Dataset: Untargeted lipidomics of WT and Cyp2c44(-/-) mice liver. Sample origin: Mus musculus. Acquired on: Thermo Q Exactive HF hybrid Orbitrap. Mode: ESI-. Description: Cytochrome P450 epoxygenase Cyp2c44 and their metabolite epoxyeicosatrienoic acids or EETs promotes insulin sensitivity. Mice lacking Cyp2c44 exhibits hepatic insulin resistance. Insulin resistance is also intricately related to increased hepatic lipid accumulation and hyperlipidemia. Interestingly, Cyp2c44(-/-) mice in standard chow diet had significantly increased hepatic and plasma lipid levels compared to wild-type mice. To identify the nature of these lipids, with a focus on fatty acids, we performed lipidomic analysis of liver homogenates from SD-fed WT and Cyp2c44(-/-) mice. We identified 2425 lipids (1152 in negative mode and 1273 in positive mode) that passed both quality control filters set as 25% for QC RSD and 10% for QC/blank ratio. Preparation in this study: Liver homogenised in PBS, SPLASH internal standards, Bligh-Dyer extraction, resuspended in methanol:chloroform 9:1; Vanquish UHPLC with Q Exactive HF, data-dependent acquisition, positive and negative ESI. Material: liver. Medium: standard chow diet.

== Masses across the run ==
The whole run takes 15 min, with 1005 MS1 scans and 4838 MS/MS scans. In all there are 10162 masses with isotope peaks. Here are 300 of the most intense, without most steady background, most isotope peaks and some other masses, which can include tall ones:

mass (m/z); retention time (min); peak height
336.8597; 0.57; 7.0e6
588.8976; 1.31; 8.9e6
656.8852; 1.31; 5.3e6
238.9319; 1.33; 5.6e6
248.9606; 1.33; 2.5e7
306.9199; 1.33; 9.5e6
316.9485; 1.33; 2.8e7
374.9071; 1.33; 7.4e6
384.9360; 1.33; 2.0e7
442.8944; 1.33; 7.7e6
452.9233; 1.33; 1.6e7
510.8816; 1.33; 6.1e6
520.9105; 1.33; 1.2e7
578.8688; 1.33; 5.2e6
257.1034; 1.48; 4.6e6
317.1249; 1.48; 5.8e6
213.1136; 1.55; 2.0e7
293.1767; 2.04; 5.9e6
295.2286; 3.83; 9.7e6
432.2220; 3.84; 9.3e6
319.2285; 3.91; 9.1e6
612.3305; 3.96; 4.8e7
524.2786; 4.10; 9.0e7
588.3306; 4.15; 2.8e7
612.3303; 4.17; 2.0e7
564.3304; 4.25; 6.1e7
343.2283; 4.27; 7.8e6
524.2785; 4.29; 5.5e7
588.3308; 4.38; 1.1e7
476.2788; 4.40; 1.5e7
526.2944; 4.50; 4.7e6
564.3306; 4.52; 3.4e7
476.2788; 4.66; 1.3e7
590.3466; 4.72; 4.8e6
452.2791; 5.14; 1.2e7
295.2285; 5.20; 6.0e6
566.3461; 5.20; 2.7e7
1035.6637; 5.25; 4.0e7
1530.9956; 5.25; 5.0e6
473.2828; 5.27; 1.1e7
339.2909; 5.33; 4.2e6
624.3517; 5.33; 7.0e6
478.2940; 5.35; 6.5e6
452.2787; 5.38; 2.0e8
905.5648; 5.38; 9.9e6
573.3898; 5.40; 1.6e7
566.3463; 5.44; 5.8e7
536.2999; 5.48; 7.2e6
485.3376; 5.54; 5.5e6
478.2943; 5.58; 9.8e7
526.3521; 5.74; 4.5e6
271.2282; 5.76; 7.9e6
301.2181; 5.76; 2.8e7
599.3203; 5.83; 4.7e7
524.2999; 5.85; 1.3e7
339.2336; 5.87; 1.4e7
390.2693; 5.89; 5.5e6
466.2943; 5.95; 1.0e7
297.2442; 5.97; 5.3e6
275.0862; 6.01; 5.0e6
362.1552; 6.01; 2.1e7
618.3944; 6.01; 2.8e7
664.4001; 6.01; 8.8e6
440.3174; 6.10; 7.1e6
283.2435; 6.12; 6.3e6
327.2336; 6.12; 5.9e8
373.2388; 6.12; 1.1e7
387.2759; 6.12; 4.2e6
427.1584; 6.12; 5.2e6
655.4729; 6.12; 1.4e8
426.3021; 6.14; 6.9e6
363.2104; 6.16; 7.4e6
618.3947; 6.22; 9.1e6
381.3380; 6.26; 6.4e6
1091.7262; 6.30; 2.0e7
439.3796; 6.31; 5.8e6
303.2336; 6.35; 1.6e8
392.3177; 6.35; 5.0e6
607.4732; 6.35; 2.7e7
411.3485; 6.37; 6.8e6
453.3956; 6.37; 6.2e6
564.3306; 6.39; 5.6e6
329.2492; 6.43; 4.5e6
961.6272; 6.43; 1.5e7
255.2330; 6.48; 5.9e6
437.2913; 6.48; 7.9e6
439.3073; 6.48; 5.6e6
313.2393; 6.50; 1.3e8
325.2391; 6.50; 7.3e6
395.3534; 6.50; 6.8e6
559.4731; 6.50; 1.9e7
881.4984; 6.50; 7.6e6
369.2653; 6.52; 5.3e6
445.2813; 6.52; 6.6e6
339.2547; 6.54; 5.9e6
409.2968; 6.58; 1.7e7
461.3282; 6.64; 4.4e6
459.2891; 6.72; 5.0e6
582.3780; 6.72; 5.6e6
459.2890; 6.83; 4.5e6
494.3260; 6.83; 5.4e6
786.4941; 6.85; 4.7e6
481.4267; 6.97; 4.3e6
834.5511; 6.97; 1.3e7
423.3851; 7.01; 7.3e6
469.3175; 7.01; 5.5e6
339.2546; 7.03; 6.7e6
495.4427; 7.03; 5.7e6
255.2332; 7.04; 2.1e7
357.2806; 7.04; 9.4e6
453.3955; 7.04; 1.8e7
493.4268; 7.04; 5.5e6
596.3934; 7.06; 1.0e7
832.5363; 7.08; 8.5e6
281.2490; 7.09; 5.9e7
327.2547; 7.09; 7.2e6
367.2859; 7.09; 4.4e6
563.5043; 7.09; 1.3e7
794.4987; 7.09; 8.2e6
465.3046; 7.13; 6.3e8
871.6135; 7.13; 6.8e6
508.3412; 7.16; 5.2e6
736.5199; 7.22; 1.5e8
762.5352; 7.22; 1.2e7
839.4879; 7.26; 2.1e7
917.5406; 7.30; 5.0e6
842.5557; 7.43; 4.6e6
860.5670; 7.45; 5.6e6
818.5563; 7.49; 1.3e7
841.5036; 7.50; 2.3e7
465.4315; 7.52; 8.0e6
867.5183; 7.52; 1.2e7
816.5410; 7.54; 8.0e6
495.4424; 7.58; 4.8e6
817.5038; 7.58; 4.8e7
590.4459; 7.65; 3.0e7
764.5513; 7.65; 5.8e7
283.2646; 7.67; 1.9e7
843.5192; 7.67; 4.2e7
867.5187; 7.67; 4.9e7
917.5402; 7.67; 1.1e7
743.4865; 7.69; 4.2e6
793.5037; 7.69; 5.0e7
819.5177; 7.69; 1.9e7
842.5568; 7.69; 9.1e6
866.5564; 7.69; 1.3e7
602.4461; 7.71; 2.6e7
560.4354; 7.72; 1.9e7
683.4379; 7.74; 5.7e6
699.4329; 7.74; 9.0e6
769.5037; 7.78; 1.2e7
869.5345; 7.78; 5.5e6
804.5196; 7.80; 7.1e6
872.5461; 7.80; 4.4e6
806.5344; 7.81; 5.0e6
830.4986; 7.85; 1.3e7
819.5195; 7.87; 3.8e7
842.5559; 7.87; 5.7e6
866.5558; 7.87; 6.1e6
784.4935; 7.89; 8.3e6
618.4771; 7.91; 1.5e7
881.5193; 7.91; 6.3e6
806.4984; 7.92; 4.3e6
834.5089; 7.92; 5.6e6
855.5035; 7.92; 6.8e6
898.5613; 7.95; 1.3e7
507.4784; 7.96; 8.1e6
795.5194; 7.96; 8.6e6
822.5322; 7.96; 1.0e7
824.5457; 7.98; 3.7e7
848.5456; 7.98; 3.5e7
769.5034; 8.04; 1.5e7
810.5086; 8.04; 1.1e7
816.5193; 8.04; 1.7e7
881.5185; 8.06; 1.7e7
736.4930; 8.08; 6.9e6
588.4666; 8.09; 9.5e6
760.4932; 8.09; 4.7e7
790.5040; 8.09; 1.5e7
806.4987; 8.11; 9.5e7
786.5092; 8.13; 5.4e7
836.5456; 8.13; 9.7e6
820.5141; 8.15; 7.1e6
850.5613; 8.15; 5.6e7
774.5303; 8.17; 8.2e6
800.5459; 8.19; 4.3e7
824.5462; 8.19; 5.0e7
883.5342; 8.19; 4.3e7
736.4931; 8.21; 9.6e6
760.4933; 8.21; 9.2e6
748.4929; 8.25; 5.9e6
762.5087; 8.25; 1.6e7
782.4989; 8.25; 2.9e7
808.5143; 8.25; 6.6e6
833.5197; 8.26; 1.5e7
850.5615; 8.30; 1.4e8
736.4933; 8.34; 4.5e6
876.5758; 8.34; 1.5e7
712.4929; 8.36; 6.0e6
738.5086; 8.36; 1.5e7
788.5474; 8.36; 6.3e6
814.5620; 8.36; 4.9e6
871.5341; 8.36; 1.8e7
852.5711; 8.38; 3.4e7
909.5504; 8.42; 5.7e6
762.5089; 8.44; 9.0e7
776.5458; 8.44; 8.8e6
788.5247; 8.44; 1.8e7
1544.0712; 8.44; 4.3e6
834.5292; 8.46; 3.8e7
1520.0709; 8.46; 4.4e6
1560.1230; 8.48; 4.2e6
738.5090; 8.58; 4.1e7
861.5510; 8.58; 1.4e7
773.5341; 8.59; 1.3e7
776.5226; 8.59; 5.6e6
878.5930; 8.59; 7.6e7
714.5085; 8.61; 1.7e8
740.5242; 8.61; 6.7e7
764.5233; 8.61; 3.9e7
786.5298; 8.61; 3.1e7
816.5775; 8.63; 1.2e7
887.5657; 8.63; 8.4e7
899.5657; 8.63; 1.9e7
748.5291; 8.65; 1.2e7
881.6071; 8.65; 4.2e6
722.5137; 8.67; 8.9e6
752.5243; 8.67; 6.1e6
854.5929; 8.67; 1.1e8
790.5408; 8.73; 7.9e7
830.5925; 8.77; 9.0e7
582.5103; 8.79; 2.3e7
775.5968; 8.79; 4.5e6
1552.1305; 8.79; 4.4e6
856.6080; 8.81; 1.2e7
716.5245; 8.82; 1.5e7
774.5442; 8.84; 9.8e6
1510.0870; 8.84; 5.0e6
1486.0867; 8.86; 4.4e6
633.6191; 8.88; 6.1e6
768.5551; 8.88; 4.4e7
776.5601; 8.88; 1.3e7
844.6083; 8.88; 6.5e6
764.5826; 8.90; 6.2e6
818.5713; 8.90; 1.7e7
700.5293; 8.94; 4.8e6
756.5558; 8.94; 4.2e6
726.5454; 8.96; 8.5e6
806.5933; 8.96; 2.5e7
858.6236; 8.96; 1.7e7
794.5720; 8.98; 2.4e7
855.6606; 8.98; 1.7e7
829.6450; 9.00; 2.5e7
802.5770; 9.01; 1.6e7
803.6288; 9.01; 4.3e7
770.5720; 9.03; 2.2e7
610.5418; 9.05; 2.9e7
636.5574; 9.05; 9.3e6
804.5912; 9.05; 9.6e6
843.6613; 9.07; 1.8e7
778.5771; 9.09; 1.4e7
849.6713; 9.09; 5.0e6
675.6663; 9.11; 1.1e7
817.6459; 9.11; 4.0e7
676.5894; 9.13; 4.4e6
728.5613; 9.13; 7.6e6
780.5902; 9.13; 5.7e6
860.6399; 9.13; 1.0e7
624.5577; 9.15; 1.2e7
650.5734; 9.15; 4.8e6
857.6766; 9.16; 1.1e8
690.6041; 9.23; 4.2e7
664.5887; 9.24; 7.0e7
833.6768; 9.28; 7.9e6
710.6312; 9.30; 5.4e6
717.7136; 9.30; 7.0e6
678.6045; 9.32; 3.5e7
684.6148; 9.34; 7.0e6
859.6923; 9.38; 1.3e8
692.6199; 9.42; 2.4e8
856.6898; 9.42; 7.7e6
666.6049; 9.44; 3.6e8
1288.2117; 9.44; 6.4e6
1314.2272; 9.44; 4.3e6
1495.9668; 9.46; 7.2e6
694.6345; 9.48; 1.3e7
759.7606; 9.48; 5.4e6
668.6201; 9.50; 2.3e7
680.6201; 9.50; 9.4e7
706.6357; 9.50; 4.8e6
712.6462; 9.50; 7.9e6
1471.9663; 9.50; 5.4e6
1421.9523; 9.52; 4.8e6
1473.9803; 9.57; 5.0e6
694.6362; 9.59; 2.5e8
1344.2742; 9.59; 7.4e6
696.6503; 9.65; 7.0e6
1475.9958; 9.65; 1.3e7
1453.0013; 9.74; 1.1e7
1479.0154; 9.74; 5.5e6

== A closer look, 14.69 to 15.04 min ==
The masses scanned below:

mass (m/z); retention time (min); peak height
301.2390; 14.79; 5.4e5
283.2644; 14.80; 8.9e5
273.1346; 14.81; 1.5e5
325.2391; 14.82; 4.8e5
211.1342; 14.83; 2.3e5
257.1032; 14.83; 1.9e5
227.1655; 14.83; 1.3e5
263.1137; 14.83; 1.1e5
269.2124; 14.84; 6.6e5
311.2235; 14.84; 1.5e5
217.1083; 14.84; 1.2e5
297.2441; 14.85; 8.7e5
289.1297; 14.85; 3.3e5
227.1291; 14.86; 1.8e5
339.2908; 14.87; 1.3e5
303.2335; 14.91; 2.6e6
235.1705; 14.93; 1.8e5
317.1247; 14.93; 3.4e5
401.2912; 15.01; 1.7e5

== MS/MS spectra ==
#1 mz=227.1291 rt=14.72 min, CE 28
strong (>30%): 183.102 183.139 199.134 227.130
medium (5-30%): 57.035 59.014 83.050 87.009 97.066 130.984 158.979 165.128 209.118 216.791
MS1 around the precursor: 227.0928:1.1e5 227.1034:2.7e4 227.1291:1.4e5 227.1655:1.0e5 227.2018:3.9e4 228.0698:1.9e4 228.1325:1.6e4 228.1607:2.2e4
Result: Ion formula C12H19O4-; adduct and structure open.
Peak formulas, by exact mass: 57.035: C3H5O-; 59.014: C2H3O2-; 83.050: C5H7O-; 87.009: C3H3O3-; 97.066: C6H9O-; 165.128: C11H17O-; 183.102: C10H15O3-; 183.139: C11H19O2-; 199.134: C11H19O3-; 209.118: C12H17O3-; 227.130: precursor

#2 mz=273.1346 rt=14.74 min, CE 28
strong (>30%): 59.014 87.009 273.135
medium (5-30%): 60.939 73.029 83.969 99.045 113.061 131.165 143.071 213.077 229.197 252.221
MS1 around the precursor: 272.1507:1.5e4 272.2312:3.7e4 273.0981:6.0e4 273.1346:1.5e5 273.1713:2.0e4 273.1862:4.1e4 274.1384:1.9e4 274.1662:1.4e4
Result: Ion formula C13H21O6-; adduct and structure open.
Peak formulas, by exact mass: 59.014: C2H3O2-; 73.029: C3H5O2-; 87.009: C3H3O3-; 99.045: C5H7O2-; 113.061: C6H9O2-; 143.071: C7H11O3-; 213.077: C10H13O5-; 273.135: precursor

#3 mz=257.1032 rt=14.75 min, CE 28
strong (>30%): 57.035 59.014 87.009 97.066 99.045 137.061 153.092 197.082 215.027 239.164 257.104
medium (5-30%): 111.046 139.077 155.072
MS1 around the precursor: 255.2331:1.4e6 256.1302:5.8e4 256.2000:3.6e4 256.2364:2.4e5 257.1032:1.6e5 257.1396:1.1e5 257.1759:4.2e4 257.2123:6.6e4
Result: Ion formula C12H17O6-; adduct and structure open.
Peak formulas, by exact mass: 57.035: C3H5O-; 59.014: C2H3O2-; 87.009: C3H3O3-; 97.066: C6H9O-; 99.045: C5H7O2-; 111.046: C6H7O2-; 137.061: C8H9O2-; 139.077: C8H11O2-; 153.092: C9H13O2-; 155.072: C8H11O3-; 197.082: C10H13O4-; 257.104: precursor

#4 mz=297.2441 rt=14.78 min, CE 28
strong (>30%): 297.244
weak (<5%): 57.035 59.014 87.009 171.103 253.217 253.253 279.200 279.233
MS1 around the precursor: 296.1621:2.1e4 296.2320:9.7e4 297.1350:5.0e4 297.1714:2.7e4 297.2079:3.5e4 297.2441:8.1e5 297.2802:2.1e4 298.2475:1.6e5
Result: Ion formula C18H33O3-; adduct and structure open.
Peak formulas, by exact mass: 57.035: C3H5O-; 59.014: C2H3O2-; 87.009: C3H3O3-; 171.103: C9H15O3-; 253.217: C16H29O2-; 253.253: C17H33O-; 279.233: C18H31O2-; 297.244: precursor

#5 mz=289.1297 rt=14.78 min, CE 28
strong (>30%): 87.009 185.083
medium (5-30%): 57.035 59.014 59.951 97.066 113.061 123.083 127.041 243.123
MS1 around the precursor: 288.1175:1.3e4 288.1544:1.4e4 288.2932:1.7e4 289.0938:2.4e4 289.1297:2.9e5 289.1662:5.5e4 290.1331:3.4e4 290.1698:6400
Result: Ion formula C13H21O7-; adduct and structure open.
Peak formulas, by exact mass: 57.035: C3H5O-; 59.014: C2H3O2-; 87.009: C3H3O3-; 97.066: C6H9O-; 113.061: C6H9O2-; 127.041: C6H7O3-; 185.083: C9H13O4-; 243.123: C12H19O5-

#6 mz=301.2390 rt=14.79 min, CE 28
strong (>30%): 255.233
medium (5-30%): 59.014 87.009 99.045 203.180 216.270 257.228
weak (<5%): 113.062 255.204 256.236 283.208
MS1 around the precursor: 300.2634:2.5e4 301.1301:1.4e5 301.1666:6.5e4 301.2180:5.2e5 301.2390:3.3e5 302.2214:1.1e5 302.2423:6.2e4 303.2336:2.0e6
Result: Ion formula C17H33O4-; adduct and structure open.
Peak formulas, by exact mass: 59.014: C2H3O2-; 87.009: C3H3O3-; 99.045: C5H7O2-; 203.180: C15H23-; 255.233: C16H31O2-

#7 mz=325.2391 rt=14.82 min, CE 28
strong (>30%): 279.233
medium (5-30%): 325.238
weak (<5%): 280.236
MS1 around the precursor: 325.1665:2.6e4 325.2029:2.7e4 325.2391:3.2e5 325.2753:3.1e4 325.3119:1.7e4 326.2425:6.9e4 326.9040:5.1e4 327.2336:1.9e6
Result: Ion formula C19H33O4-; adduct and structure open.
Peak formulas, by exact mass: 279.233: C18H31O2-; 325.238: precursor

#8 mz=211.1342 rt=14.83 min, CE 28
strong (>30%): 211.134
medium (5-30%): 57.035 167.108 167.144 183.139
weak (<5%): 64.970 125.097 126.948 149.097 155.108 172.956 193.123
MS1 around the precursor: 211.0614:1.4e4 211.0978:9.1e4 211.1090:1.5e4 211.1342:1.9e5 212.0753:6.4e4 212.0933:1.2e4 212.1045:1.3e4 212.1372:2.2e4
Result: Ion C12H19O3-, likely [M-H]- of C12H20O3; structure open.
Peak formulas, by exact mass: 57.035: C3H5O-; 125.097: C8H13O-; 149.097: C10H13O-; 155.108: C9H15O2-; 167.108: C10H15O2-; 167.144: C11H19O-; 183.139: C11H19O2-; 193.123: C12H17O2-; 211.134: precursor

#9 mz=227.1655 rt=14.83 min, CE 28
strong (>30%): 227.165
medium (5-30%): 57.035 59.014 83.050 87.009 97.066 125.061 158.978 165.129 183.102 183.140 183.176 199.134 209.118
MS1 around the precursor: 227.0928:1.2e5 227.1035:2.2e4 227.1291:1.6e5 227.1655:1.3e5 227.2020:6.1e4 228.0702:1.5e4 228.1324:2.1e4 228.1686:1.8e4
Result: Best ion formula, uncertain: C13H23O3-. The spectrum may be mixed.
Peak formulas, by exact mass: 57.035: C3H5O-; 59.014: C2H3O2-; 83.050: C5H7O-; 87.009: C3H3O3-; 97.066: C6H9O-; 125.061: C7H9O2-; 165.129: C11H17O-; 183.102: C10H15O3-; 183.140: C11H19O2-; 183.176: C12H23O-; 199.134: C11H19O3-; 227.165: precursor

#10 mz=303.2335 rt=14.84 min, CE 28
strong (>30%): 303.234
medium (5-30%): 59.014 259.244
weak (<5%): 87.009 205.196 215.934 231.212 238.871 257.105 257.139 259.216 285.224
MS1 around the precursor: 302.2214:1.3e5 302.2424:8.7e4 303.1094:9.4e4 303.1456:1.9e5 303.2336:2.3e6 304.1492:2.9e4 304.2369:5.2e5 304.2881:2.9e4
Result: Ion C20H31O2-, likely [M-H]- of C20H32O2; structure open. Likely class: Fatty Acyls.
Peak formulas, by exact mass: 59.014: C2H3O2-; 205.196: C15H25-; 231.212: C17H27-; 259.244: C19H31-; 303.234: precursor

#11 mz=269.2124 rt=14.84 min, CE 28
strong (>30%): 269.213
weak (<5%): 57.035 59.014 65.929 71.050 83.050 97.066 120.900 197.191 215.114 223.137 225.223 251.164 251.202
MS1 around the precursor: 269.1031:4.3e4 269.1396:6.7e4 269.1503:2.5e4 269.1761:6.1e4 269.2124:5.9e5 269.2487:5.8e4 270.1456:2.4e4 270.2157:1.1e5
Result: Ion C16H29O3-, likely [M-H]- of C16H30O3; structure open.
Candidates for C16H30O3 [M-H]-, with the chance of each: 0.17 16-oxohexadecanoic acid, O=CCCCCCCCCCCCCCCC(=O)O; 0.07 15-oxo-hexadecanoic acid, CC(=O)CCCCCCCCCCCCCC(=O)O; 0.06 14-oxohexadecanoic acid, CCC(=O)CCCCCCCCCCCCC(=O)O; 0.05 11-Oxohexadecanoic acid, CCCCCC(=O)CCCCCCCCCC(=O)O; 0.03 4-keto palmitic acid, CCCCCCCCCCCCC(=O)CCC(=O)O; 0.62 not listed
Peak formulas, by exact mass: 57.035: C3H5O-; 59.014: C2H3O2-; 71.050: C4H7O-; 83.050: C5H7O-; 97.066: C6H9O-; 197.191: C13H25O-; 225.223: C15H29O-; 251.202: C16H27O2-; 269.213: precursor

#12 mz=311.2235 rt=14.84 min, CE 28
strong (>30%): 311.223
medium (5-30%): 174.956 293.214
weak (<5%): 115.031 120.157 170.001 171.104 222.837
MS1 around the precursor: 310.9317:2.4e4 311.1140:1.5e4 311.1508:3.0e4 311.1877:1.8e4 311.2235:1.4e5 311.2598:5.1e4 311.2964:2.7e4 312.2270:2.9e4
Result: Best ion formula, uncertain: C18H31O4-. The spectrum may be mixed.

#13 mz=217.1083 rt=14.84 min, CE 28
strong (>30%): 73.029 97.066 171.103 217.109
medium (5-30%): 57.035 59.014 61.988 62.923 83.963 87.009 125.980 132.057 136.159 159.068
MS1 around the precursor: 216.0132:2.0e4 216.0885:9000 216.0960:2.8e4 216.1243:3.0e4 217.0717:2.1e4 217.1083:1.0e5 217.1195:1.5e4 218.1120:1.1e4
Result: Ion formula C10H17O5-; adduct and structure open.
Peak formulas, by exact mass: 57.035: C3H5O-; 59.014: C2H3O2-; 73.029: C3H5O2-; 87.009: C3H3O3-; 97.066: C6H9O-; 171.103: C9H15O3-; 217.109: precursor

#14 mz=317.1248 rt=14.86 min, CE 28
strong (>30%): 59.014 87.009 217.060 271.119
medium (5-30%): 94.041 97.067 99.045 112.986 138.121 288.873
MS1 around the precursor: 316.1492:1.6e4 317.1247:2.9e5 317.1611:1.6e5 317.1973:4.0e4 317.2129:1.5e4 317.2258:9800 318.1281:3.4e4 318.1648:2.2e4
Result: Ion formula C14H21O8-; adduct and structure open.
Peak formulas, by exact mass: 59.014: C2H3O2-; 87.009: C3H3O3-; 97.067: C6H9O-; 99.045: C5H7O2-; 271.119: C13H19O6-

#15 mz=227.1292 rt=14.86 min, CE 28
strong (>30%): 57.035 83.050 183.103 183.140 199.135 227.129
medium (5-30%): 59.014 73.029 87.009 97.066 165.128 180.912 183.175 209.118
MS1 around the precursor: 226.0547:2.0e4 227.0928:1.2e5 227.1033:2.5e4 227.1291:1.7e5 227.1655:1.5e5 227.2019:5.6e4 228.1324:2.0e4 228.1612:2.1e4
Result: Ion formula C12H19O4-; adduct and structure open.
Peak formulas, by exact mass: 57.035: C3H5O-; 59.014: C2H3O2-; 73.029: C3H5O2-; 83.050: C5H7O-; 87.009: C3H3O3-; 97.066: C6H9O-; 165.128: C11H17O-; 183.103: C10H15O3-; 183.140: C11H19O2-; 199.135: C11H19O3-; 209.118: C12H17O3-; 227.129: precursor

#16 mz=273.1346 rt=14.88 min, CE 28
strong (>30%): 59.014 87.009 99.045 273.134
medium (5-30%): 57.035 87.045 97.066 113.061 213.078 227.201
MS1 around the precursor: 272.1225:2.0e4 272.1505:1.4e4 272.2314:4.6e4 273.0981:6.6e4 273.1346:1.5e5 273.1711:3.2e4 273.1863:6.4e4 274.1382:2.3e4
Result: Ion formula C13H21O6-; adduct and structure open.
Peak formulas, by exact mass: 57.035: C3H5O-; 59.014: C2H3O2-; 87.009: C3H3O3-; 87.045: C4H7O2-; 97.066: C6H9O-; 99.045: C5H7O2-; 113.061: C6H9O2-; 213.078: C10H13O5-; 273.134: precursor

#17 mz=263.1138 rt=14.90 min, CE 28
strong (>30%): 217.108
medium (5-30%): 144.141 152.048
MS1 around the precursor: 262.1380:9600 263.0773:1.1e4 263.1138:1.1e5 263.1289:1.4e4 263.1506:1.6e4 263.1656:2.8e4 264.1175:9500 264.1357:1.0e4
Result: Ion formula C11H19O7-; adduct and structure open.
Peak formulas, by exact mass: 152.048: C8H8O3-•; 217.108: C10H17O5-

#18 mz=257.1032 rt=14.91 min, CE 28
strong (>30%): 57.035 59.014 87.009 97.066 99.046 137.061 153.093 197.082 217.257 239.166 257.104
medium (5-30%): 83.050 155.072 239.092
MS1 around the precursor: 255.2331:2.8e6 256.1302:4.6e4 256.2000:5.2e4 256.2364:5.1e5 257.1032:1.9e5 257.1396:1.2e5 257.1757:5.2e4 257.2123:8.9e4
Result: Ion formula C12H17O6-; adduct and structure open.
Peak formulas, by exact mass: 57.035: C3H5O-; 59.014: C2H3O2-; 83.050: C5H7O-; 87.009: C3H3O3-; 97.066: C6H9O-; 99.046: C5H7O2-; 137.061: C8H9O2-; 153.093: C9H13O2-; 155.072: C8H11O3-; 197.082: C10H13O4-; 257.104: precursor

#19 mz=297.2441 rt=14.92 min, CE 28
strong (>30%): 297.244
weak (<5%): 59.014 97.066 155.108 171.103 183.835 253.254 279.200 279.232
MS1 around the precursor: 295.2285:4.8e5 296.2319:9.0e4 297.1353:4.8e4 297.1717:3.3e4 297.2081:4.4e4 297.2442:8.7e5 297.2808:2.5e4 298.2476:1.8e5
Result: Ion formula C18H33O3-; adduct and structure open.
Peak formulas, by exact mass: 59.014: C2H3O2-; 97.066: C6H9O-; 155.108: C9H15O2-; 171.103: C9H15O3-; 253.254: C17H33O-; 297.244: precursor

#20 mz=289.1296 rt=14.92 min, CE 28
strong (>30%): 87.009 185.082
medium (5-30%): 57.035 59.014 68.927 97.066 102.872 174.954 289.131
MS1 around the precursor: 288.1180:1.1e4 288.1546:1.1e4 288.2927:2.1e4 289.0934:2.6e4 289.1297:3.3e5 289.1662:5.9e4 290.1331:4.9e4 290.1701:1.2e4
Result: Ion formula C13H21O7-; adduct and structure open.
Peak formulas, by exact mass: 57.035: C3H5O-; 59.014: C2H3O2-; 87.009: C3H3O3-; 97.066: C6H9O-; 185.082: C9H13O4-; 289.131: precursor

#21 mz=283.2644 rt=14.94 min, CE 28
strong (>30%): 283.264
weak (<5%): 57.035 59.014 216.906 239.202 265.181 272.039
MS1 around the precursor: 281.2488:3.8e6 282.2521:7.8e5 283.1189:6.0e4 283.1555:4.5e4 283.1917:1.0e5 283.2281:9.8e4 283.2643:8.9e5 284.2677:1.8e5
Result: Ion formula C18H35O2-; adduct and structure open. A better scan would help confirm this.

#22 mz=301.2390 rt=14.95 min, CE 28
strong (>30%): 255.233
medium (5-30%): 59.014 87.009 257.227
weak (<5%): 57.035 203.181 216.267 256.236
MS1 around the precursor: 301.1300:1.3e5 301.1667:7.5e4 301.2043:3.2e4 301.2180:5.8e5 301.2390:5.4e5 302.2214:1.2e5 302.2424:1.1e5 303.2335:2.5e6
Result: Ion formula C17H33O4-; adduct and structure open.
Peak formulas, by exact mass: 59.014: C2H3O2-; 87.009: C3H3O3-; 255.233: C16H31O2-

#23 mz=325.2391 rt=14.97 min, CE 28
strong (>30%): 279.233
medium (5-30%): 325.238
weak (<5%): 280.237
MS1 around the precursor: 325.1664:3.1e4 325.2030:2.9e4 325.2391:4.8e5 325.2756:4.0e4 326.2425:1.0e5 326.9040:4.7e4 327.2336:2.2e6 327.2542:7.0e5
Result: Ion formula C19H33O4-; adduct and structure open.
Peak formulas, by exact mass: 279.233: C18H31O2-; 325.238: precursor

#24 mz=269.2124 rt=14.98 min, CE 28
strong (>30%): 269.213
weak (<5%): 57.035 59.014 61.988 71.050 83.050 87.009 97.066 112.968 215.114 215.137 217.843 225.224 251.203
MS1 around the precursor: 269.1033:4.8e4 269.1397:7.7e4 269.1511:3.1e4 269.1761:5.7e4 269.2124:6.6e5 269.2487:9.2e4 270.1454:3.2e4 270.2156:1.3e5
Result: Ion formula C16H29O3-; adduct and structure open.

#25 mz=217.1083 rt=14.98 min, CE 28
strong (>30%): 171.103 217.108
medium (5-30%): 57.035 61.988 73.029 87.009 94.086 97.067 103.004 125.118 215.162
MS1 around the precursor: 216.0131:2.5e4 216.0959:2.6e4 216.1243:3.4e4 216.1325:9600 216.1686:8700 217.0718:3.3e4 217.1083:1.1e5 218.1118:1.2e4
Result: Ion formula C10H17O5-; adduct and structure open.
Peak formulas, by exact mass: 57.035: C3H5O-; 73.029: C3H5O2-; 87.009: C3H3O3-; 97.067: C6H9O-; 103.004: C3H3O4-; 171.103: C9H15O3-; 217.108: precursor

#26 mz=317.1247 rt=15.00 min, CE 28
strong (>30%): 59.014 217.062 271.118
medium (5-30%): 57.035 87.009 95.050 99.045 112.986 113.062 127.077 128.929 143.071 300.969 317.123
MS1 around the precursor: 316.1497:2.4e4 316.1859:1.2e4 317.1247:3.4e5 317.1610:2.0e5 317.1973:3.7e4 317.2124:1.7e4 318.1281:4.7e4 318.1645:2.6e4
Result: Ion formula C14H21O8-; adduct and structure open.
Peak formulas, by exact mass: 57.035: C3H5O-; 59.014: C2H3O2-; 87.009: C3H3O3-; 95.050: C6H7O-; 99.045: C5H7O2-; 113.062: C6H9O2-; 127.077: C7H11O2-; 143.071: C7H11O3-; 271.118: C13H19O6-; 317.123: precursor

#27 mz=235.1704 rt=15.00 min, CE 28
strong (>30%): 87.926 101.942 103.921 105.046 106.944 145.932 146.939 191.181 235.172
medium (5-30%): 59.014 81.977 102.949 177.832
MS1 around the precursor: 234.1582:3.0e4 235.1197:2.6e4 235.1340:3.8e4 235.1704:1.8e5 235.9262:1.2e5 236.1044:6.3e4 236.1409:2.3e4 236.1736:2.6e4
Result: Best ion formula, uncertain: C15H23O2-. Much of the strong signal is not assigned to this ion.

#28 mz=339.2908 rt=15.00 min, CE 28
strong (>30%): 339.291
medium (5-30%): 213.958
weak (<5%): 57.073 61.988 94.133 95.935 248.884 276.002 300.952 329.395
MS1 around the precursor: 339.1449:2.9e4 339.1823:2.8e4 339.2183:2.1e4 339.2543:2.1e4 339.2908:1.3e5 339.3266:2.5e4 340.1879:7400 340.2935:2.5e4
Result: Best ion formula, uncertain: C21H39O3-. The spectrum may be mixed.

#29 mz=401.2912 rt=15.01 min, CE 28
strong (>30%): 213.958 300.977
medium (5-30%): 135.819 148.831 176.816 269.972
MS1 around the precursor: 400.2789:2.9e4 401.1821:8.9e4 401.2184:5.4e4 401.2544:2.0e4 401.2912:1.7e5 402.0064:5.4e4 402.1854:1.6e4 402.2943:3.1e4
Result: Best ion formula, uncertain: C22H41O6-. Much of the strong signal is not assigned to this ion. The spectrum may be mixed.

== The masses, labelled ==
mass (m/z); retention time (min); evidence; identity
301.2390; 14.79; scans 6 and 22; C17H33O4-
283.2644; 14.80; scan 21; probably C18H35O2-
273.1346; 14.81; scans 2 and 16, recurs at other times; C13H21O6- (perhaps background, or a peak's tail)
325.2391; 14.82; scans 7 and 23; C19H33O4-
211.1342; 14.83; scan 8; probably C12H20O3 [M-H]-
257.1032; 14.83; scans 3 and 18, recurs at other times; C12H17O6- (perhaps background, or a peak's tail)
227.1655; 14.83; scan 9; tentatively C13H23O3- (the spectrum may be mixed)
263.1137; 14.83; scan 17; C11H19O7-
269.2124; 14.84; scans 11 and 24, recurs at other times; probably C16H30O3 [M-H]- (perhaps background, or a peak's tail)
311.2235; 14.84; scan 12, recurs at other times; tentatively C18H31O4- (the spectrum may be mixed) (perhaps background, or a peak's tail)
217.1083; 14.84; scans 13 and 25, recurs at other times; C10H17O5- (perhaps background, or a peak's tail)
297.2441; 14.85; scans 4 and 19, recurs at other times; C18H33O3- (perhaps background, or a peak's tail)
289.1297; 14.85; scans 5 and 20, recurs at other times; C13H21O7- (perhaps background, or a peak's tail)
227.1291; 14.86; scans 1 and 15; C12H19O4-
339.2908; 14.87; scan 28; tentatively C21H39O3- (the spectrum may be mixed)
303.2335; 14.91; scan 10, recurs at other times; probably C20H32O2 [M-H]- (perhaps background, or a peak's tail)
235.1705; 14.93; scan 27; tentatively C15H23O2- (the spectrum may be mixed)
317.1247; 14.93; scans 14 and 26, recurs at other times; C14H21O8- (perhaps background, or a peak's tail)
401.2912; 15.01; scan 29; tentatively C22H41O6- (the spectrum may be mixed)